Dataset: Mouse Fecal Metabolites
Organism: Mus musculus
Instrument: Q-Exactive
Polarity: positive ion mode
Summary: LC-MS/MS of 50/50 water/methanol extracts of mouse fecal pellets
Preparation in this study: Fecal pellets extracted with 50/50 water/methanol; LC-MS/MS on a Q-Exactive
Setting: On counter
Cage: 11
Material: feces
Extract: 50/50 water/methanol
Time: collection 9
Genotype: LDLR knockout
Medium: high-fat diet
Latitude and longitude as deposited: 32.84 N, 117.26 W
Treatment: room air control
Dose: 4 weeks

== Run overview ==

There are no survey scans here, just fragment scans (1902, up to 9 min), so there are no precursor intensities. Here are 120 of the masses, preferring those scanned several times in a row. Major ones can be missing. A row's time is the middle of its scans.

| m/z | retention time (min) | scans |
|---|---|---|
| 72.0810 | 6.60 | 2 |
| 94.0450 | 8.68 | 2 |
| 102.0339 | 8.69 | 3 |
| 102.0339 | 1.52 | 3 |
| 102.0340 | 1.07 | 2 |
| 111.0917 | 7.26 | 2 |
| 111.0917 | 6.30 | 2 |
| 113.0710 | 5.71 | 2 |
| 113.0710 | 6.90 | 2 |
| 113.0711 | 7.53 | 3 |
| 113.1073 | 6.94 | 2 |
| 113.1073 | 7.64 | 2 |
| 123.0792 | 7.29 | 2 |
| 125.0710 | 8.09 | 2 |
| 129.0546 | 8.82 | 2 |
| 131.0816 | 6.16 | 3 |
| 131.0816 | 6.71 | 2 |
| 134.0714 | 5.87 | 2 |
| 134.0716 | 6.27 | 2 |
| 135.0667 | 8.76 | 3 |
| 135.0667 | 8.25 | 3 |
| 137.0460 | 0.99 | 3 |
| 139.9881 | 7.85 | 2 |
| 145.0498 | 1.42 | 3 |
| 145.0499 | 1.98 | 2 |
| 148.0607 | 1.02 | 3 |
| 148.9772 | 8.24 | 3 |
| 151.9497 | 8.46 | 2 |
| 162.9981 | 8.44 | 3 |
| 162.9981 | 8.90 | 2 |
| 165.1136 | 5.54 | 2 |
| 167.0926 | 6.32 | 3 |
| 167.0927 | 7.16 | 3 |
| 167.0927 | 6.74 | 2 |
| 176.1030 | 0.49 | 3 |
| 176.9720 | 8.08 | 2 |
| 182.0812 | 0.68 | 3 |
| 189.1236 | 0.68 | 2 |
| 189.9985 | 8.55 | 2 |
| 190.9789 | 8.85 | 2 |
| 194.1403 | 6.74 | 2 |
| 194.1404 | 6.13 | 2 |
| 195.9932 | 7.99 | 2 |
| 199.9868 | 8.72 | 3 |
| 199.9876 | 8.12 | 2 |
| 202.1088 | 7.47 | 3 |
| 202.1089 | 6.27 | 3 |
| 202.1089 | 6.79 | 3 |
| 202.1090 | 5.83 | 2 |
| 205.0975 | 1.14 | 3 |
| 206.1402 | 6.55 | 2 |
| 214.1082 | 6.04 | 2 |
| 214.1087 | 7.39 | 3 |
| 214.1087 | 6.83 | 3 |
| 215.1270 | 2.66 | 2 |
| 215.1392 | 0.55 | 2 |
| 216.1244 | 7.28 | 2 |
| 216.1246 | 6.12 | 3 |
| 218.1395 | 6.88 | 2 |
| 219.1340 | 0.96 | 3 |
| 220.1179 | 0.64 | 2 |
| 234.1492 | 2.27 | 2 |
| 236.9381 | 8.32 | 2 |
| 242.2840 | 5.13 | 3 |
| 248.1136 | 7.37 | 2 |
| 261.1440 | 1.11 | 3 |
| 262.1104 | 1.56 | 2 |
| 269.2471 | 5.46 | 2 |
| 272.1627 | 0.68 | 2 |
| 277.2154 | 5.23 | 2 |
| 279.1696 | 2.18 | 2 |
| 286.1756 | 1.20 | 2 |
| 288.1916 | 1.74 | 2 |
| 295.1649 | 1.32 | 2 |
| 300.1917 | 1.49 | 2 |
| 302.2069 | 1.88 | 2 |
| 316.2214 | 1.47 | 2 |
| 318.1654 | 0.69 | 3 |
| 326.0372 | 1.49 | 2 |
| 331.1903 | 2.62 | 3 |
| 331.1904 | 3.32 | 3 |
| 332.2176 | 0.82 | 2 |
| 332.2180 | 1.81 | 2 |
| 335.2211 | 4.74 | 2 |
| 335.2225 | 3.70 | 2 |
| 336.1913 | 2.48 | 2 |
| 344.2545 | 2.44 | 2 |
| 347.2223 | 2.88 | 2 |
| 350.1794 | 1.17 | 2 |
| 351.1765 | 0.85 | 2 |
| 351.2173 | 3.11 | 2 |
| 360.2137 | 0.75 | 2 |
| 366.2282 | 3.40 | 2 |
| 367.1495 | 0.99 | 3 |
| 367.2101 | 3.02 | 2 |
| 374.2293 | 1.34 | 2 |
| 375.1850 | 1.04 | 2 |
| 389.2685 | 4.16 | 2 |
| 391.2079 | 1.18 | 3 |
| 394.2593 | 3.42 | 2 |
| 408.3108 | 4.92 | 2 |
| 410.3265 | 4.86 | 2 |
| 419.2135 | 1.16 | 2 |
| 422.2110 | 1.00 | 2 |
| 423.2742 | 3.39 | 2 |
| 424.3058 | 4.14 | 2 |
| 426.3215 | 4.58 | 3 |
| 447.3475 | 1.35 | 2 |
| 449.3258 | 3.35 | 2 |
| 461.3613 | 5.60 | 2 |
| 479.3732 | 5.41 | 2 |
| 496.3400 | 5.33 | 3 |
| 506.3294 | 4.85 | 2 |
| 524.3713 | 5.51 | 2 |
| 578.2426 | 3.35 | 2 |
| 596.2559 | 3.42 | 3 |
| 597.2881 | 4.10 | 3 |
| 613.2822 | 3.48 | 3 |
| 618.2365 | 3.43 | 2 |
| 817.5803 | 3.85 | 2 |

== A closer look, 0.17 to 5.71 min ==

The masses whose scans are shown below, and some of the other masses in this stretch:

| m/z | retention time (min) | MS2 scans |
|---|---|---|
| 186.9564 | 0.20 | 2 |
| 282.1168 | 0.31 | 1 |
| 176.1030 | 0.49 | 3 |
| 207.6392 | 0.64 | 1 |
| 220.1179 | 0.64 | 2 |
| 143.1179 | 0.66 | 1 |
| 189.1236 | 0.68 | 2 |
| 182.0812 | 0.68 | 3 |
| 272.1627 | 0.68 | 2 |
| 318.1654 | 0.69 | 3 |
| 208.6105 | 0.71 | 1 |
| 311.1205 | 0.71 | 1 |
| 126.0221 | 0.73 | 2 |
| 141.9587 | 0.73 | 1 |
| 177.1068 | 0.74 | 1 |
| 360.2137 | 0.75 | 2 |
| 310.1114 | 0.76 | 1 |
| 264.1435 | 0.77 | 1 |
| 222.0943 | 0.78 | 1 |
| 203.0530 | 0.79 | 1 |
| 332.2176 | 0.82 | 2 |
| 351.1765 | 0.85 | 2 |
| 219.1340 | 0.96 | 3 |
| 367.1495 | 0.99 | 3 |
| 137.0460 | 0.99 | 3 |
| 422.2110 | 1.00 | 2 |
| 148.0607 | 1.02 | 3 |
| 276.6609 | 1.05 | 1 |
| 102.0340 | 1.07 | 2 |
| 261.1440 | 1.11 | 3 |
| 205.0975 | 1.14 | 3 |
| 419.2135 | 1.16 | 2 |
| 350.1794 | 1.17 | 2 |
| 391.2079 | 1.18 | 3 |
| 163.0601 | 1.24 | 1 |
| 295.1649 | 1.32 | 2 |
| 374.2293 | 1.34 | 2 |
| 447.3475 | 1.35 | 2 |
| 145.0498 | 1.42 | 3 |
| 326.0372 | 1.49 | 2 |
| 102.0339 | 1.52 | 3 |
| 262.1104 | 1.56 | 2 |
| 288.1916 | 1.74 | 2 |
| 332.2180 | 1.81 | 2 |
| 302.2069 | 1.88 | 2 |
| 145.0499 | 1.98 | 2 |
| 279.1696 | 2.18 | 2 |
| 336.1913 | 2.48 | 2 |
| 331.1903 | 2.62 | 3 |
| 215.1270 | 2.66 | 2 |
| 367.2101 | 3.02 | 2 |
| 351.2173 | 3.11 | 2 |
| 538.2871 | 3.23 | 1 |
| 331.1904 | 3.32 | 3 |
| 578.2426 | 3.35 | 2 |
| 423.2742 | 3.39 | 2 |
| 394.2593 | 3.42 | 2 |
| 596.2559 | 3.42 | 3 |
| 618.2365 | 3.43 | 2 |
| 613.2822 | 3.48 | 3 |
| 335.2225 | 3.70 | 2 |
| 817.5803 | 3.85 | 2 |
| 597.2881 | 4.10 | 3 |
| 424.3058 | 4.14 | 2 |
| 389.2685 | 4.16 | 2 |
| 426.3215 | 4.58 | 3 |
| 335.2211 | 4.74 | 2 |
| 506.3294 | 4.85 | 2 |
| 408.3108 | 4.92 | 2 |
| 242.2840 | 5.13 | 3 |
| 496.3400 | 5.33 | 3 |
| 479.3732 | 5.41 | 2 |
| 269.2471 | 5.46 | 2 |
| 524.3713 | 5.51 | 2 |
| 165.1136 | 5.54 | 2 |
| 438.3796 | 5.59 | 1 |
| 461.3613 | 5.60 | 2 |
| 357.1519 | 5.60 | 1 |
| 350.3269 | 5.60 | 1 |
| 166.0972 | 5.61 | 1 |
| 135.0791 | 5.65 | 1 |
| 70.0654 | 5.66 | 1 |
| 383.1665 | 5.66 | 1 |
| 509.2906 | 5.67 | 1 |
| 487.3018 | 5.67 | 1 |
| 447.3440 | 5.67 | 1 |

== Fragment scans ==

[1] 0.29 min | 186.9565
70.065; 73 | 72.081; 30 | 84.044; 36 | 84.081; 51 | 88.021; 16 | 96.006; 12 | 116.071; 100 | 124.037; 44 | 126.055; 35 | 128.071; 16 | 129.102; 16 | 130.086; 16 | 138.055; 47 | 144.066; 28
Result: Reads as iron adduct ion (FeC4H5NO4+). A better scan would help confirm this. Confidence 0.90.

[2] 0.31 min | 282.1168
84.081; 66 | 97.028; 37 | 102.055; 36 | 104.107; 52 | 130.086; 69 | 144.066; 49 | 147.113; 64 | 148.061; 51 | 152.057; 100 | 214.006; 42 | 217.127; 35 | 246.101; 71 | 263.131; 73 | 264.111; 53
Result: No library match. No confident formula. Low-mass fragments fit 144.066 C6H10NO3+, 104.107 C5H14NO+, 102.055 C4H8NO2+, 84.081 C5H10N+.

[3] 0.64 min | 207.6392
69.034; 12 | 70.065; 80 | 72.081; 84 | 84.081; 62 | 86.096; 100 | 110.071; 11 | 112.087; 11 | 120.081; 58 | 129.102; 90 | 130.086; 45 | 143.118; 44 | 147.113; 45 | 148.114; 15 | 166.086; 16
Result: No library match. No confident formula.

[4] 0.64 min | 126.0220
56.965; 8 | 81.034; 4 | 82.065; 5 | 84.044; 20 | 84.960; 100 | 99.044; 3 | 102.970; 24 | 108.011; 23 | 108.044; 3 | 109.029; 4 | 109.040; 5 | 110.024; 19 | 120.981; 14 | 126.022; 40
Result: The ion is C2H8NO3S+. Some main peaks are unassigned, so the spectrum may be mixed.

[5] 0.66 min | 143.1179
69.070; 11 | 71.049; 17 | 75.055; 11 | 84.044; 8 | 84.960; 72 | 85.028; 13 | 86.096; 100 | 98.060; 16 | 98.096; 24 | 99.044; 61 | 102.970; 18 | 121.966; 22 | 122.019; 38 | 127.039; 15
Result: Fragment formulas: 98.096 C6H12N+, 86.096 C5H12N+. Best ion formula, uncertain: C7H15N2O+. Some main peaks are unassigned, so the spectrum may be mixed.

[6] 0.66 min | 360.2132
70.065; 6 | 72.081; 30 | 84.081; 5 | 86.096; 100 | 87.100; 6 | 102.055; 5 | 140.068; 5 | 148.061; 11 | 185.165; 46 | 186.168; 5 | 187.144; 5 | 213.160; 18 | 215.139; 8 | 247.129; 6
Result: Assigned product ions: 215.139 C10H19N2O3+, 213.160 C11H21N2O2+, 185.165 C10H21N2O+, 148.061 C5H10NO4+, 86.096 C5H12N+, 72.081 C4H10N+. Tentatively Leu-Val-Glu, CC(C)CC(N)C(=O)NC(C(=O)NC(CCC(=O)O)C(=O)O)C(C)C or a related isomer (C16H29N3O6, [M+H]+). Confidence 0.51.
Chance of each structure for C16H29N3O6 [M+H]+:
  Leu-Val-Glu, CC(C)CC(N)C(=O)NC(C(=O)NC(CCC(=O)O)C(=O)O)C(C)C 0.08
  Val-Leu-Glu, CC(C)CC(NC(=O)C(N)C(C)C)C(=O)NC(CCC(=O)O)C(=O)O 0.06
  something else 0.86

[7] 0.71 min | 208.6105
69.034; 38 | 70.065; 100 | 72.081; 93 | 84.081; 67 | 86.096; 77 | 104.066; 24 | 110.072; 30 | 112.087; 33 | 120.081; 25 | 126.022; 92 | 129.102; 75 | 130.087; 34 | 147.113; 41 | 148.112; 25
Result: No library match. No confident formula.

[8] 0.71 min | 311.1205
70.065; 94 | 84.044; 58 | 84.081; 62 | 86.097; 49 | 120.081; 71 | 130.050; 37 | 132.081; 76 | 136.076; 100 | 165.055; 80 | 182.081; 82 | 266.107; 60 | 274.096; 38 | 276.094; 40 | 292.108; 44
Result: Best ion formula, uncertain: C12H20N2NaO6+. Another ion of the same compound would help confirm this. Confidence 0.88.

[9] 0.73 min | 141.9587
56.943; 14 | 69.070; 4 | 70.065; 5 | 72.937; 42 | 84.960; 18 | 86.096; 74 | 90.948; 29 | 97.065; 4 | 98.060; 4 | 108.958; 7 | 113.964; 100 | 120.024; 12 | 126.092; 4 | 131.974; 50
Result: Reads as inorganic or metal-containing ion. Confidence 0.80.

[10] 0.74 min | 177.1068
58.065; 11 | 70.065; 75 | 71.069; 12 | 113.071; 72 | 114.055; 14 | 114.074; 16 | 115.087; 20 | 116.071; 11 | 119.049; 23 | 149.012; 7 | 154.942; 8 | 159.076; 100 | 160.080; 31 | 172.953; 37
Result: [M+H]+ of C6H13N3O3, probably Citrulline, NC(=O)NCCCC(N)C(=O)O. The selected precursor is its M+1 isotope peak. Confidence 0.85.

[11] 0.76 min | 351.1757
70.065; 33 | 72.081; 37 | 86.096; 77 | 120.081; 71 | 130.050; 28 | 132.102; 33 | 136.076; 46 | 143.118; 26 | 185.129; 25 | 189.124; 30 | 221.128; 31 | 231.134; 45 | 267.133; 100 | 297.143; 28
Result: C14H27N2O8+; most likely C14H26N2O8 as [M+H]+. No structure assigned. Confidence 0.73.

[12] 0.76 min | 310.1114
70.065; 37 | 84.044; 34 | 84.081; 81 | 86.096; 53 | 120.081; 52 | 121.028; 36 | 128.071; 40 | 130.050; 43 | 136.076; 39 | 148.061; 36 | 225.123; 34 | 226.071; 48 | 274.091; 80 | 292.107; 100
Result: C11H20NO9+; most likely C11H19NO9 as [M+H]+. No structure assigned. A better scan would help confirm this. Confidence 0.78.
Chance of each structure for C11H19NO9 [M+H]+:
  N-acetylneuraminate, CC(=O)NC1C(O)CC(O)(C(=O)O)OC1C(O)C(O)CO 0.25
  Aceneuramic acid, CC(=O)NC(C(O)CC(=O)C(=O)O)C(O)C(O)C(O)CO 0.17
  CC(=O)NC(C(O)C(O)CO)C1OC(O)(C(=O)O)CC1O 0.12
  CC(=O)NC1C(O)CC2(OC1C(O)C(O)CO)OC2(O)O 0.04
  CC(=O)NC1C(O)CC(O)(C(=O)O)OC(C(O)CO)C1O 0.03
  something else 0.39

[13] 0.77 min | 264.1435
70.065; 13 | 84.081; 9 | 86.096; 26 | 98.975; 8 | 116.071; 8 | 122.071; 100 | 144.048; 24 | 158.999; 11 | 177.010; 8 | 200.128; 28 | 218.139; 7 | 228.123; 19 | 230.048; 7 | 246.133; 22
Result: Fragments: 246.133 C11H20NO5+, 228.123 C11H18NO4+, 200.128 C10H18NO3+, 86.096 C5H12N+, 84.081 C5H10N+, 70.065 C4H8N+. Best ion formula, uncertain: C11H22NO6+.

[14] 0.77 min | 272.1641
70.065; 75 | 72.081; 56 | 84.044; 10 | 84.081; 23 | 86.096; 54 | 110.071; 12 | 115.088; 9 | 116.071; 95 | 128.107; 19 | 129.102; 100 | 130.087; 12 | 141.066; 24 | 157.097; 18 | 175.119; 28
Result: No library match. No confident formula. Low-mass fragments fit 116.071 C5H10NO2+, 86.096 C5H12N+, 84.081 C5H10N+, 72.081 C4H10N+, 70.065 C4H8N+.

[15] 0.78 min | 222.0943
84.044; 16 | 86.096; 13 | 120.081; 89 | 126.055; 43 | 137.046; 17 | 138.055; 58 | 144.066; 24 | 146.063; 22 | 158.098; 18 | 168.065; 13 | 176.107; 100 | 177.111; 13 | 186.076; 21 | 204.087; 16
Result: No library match. No confident formula. Low-mass fragments fit 120.081 C8H10N+, 84.044 C4H6NO+.

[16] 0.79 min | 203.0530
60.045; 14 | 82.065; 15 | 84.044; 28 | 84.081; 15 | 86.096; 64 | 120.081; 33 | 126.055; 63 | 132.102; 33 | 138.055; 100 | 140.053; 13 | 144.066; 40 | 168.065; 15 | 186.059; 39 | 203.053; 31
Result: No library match. No confident formula. Low-mass fragments fit 84.044 C4H6NO+, 82.065 C5H8N+, 60.045 C2H6NO+.

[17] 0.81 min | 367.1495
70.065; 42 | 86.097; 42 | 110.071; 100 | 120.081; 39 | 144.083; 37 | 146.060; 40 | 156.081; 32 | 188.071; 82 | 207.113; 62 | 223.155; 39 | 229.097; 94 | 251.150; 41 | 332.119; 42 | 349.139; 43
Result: Fragment formulas: 349.139 C17H21N2O6+, 229.097 C13H13N2O2+, 207.113 C11H15N2O2+, 188.071 C11H10NO2+, 86.097 C5H12N+, 70.065 C4H8N+. C17H23N2O7+; most likely C17H22N2O7 as [M+H]+. No structure assigned. Confidence 0.96.
Chance of each structure for C17H22N2O7 [M+H]+:
  1-beta-D-Glucopyranosyl-L-tryptophan, NC(Cc1cn(C2OC(CO)C(O)C(O)C2O)c2ccccc12)C(=O)O 0.09
  Tryptophan 2-C-mannoside, NC(Cc1c(C2OC(CO)C(O)C(O)C2O)[nH]c2ccccc12)C(=O)O 0.06
  something else 0.85

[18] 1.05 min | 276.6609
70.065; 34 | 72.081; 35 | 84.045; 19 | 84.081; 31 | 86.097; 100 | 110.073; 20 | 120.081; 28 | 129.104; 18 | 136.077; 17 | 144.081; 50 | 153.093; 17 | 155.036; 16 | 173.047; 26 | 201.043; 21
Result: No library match. No confident formula. Low-mass fragments fit 72.081 C4H10N+, 70.065 C4H8N+.

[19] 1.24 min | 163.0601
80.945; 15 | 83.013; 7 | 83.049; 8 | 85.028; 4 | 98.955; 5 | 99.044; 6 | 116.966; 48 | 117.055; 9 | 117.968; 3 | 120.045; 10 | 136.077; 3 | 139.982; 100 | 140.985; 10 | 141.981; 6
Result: Assigned product ions: 117.055 C5H9O3+, 83.049 C5H7O+, 83.013 C4H3O2+. The ion is C6H11O5+. Some main peaks are unassigned, so the spectrum may be mixed.

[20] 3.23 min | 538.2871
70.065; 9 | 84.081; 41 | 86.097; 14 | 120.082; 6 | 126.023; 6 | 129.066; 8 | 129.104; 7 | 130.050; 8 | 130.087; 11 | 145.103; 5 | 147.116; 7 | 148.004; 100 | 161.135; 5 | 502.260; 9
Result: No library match. No confident formula. Low-mass fragments fit 130.050 C5H8NO3+, 86.097 C5H12N+, 84.081 C5H10N+, 70.065 C4H8N+.

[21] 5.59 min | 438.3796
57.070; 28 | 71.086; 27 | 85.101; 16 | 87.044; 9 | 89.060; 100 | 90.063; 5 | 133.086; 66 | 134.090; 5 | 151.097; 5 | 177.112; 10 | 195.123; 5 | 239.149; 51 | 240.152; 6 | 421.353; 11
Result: Assigned product ions: 239.149 C10H23O6+, 85.101 C6H13+, 71.086 C5H11+, 57.070 C4H9+. C23H52NO6+; most likely C23H48O6 as [M+NH4]+. No structure assigned. Confidence 0.87.
Chance of each structure for C23H48O6 [M+NH4]+:
  2-[2-[2-[2-(2-tridecoxyethoxy)ethoxy]ethoxy]ethoxy]ethanol, CCCCCCCCCCCCCOCCOCCOCCOCCOCCO 0.13
  CCCCCCCCCCCC(C)OCCOCCOCCOCCOCCO (in silico) 0.08
  CCCCCCCC(CCCCC)OCCOCCOCCOCCOCCO 0.03
  something else 0.76

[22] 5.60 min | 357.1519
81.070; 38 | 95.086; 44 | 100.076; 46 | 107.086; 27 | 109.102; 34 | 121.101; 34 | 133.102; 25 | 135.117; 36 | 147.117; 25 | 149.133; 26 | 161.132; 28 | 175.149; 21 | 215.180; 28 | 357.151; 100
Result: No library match. No confident formula. Low-mass fragments fit 161.132 C12H17+, 135.117 C10H15+, 121.101 C9H13+, 95.086 C7H11+, 81.070 C6H9+.

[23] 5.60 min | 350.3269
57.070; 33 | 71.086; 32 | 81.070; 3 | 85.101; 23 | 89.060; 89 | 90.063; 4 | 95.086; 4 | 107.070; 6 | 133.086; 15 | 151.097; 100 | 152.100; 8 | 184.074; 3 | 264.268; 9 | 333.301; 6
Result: Fragments: 151.097 C6H15O4+, 57.070 C4H9+. Tentatively 2-[2-(2-tridecoxyethoxy)ethoxy]ethanol, CCCCCCCCCCCCCOCCOCCOCCO or a related isomer (C19H40O4, [M+NH4]+). Confidence 0.58.

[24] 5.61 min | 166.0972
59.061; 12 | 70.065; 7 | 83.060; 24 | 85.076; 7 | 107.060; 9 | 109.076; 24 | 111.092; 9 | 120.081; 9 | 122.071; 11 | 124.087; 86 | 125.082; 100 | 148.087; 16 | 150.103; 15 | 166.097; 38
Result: C8H12N3O+; most likely C8H11N3O as [M+H]+. No structure assigned. A better scan would help confirm this. Confidence 0.83.
Chance of each structure for C8H11N3O [M+H]+:
  N-(2,5-dimethylpyrimidin-4-yl)acetamide, CC(=O)Nc1nc(C)ncc1C (in silico) 0.08
  CC(=O)Nc1cnc(C)nc1C (in silico) 0.04
  CC(=O)Nc1nc(C)cnc1C (in silico) 0.03
  something else 0.85

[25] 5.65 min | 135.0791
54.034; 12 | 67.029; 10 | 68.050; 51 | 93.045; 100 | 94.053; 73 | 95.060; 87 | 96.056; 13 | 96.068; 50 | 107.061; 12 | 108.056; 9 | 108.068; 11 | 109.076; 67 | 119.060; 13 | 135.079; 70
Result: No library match. No confident formula. Mass differences fit HCN to 108.068. Low-mass fragments fit 119.060 C7H7N2+, 107.061 C6H7N2+, 95.060 C5H7N2+, 93.045 C5H5N2+, 68.050 C4H6N+.

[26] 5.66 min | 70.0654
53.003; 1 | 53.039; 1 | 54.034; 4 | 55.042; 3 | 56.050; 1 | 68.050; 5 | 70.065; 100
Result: Assigned product ions: 56.050 C3H6N+, 54.034 C3H4N+, 53.039 C4H5+. C4H8N+; most likely C4H7N as [M+H]+. No structure assigned. Confidence 0.99.
Chance of each structure for C4H7N [M+H]+:
  1-Pyrroline, C1=NCCC1 0.15
  2-methylcyclopropan-1-imine, CC1CC1=N 0.04
  something else 0.81

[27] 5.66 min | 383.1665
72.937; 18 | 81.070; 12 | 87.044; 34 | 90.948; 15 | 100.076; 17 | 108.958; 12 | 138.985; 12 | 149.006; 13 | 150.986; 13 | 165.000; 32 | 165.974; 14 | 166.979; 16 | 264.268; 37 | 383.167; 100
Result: Reads as iron adduct ion (FeC14H35N2O4S+). Confidence 0.77.

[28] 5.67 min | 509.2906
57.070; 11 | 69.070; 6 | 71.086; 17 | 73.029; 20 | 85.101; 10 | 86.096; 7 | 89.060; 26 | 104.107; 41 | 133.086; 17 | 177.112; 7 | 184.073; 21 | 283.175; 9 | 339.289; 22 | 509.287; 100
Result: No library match. No confident formula. Low-mass fragments fit 104.107 C5H14NO+, 89.060 C4H9O2+, 73.029 C3H5O2+, 71.086 C5H11+, 57.070 C4H9+.

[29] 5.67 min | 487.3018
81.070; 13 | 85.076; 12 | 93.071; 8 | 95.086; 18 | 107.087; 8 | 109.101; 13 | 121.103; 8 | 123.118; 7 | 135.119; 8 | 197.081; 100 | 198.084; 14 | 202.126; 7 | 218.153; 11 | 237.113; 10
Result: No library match. No confident formula. Low-mass fragments fit 109.101 C8H13+, 107.087 C8H11+, 95.086 C7H11+, 85.076 C4H9N2+, 81.070 C6H9+.

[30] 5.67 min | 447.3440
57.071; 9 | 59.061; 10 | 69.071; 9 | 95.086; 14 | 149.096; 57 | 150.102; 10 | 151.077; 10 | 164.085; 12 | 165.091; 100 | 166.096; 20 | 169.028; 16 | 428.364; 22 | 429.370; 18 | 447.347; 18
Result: Best ion formula, uncertain: C28H47O4+. A better scan would help confirm this. Confidence 0.69.

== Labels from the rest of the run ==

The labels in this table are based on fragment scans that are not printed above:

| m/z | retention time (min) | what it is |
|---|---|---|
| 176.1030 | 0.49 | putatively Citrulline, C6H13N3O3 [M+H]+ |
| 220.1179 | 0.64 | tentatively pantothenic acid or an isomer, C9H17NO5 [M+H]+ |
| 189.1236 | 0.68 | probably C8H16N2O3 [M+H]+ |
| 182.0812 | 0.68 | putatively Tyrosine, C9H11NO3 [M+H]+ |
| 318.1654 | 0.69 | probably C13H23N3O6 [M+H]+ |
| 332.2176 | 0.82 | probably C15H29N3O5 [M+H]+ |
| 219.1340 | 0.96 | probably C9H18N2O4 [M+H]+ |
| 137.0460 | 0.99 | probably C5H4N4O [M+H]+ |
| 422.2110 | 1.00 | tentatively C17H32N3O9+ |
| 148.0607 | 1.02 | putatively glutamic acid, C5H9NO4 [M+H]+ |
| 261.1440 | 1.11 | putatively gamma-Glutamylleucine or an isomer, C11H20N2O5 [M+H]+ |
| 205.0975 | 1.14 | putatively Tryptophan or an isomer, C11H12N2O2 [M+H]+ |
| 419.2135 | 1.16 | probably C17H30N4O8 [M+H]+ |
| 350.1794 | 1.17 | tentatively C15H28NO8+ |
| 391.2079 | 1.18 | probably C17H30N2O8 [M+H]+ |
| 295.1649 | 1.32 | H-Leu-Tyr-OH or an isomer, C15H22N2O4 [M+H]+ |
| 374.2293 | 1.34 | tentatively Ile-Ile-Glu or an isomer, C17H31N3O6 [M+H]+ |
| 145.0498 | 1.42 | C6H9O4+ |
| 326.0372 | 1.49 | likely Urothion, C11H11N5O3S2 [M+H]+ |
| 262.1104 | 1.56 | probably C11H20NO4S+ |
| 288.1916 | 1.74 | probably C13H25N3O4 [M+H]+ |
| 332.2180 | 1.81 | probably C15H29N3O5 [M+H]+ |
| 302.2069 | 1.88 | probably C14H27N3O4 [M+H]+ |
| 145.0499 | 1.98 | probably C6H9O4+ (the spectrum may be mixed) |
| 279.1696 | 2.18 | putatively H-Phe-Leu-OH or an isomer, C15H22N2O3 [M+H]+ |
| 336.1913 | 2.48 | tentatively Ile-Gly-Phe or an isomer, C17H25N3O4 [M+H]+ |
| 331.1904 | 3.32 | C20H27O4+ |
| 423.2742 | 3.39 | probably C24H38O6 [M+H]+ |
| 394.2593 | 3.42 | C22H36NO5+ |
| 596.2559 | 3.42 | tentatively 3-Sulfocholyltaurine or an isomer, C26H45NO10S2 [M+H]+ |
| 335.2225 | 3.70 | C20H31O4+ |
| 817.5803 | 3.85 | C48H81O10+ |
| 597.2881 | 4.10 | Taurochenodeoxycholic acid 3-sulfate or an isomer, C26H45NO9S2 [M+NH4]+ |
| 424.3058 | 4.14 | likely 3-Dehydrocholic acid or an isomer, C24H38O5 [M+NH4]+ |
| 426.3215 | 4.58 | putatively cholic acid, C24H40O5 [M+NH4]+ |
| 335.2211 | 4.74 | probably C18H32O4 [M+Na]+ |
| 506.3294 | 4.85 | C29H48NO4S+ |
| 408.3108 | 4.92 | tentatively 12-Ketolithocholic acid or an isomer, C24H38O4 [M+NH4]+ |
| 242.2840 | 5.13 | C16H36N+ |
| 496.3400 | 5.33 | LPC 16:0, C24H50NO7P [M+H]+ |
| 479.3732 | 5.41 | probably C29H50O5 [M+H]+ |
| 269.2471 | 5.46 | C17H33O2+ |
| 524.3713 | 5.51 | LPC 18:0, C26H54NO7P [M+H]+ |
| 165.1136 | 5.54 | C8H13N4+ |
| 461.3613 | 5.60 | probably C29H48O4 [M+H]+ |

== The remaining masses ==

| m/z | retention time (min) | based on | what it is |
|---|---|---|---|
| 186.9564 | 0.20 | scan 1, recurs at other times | probably an iron adduct ion (perhaps background, or a peak's tail) |
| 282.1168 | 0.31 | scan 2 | unknown |
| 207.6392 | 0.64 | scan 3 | unknown |
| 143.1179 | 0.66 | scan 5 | tentatively C7H15N2O+ (the spectrum may be mixed) |
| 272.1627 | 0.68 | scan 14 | unknown |
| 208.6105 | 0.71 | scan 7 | unknown |
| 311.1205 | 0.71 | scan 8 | tentatively C12H20N2NaO6+ |
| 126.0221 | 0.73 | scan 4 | probably C2H8NO3S+ (the spectrum may be mixed) |
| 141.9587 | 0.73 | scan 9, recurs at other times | probably an inorganic or metal-containing ion (perhaps background, or a peak's tail) |
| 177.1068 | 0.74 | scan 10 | perhaps an isotope peak of C6H14N3O3+ |
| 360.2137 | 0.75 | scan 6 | tentatively Leu-Val-Glu or an isomer, C16H29N3O6 [M+H]+ |
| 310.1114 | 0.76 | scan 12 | probably C11H19NO9 [M+H]+ |
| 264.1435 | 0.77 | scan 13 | tentatively C11H22NO6+ |
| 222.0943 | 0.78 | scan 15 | unknown |
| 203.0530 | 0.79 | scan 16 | unknown |
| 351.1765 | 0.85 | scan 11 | probably C14H26N2O8 [M+H]+ |
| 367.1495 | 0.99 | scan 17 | probably C17H22N2O7 [M+H]+ |
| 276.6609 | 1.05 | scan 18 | unknown |
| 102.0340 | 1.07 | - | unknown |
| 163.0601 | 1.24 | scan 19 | probably C6H11O5+ (the spectrum may be mixed) |
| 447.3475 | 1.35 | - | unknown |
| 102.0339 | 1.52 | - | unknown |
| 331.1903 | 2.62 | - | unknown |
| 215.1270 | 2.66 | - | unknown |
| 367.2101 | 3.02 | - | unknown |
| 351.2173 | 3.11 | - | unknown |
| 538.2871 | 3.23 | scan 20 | unknown |
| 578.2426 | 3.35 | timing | probably [M+H-H2O]+ of the molecule that gives 596.2559 (tentatively 3-Sulfocholyltaurine or an isomer) |
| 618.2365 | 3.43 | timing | probably [M+Na]+ of the molecule that gives 596.2559 (tentatively 3-Sulfocholyltaurine or an isomer) |
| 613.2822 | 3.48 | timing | probably [M+NH4]+ of the molecule that gives 596.2559 (tentatively 3-Sulfocholyltaurine or an isomer) |
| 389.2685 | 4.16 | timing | probably [M+H-H2O]+ of the molecule that gives 424.3058 (likely 3-Dehydrocholic acid or an isomer) |
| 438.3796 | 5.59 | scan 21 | probably C23H48O6 [M+NH4]+, in a PEG-type series, so probably a contaminant |
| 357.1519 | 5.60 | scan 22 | unknown |
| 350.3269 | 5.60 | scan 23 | tentatively 2-[2-(2-tridecoxyethoxy)ethoxy]ethanol or an isomer, C19H40O4 [M+NH4]+, usually a lab contaminant |
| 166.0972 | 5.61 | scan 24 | probably C8H11N3O [M+H]+ |
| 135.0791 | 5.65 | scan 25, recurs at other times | unknown (perhaps background, or a peak's tail) |
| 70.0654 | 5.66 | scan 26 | probably C4H7N [M+H]+ |
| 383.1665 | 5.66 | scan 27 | probably an iron adduct ion |
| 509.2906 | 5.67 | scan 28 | unknown |
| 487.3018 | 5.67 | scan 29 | unknown |
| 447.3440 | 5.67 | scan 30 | tentatively C28H47O4+ |

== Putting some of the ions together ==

- At 3.42 min, 4 masses probably come from one molecule, tentatively 3-Sulfocholyltaurine or an isomer (C26H45NO10S2): 596.2559 [M+H]+, 618.2365 [M+Na]+, 613.2822 [M+NH4]+ and 578.2426 [M+H-H2O]+.
- At 4.14 min, 2 masses probably come from one molecule, likely 3-Dehydrocholic acid or an isomer (C24H38O5): 424.3058 [M+NH4]+ and 389.2685 [M+H-H2O]+.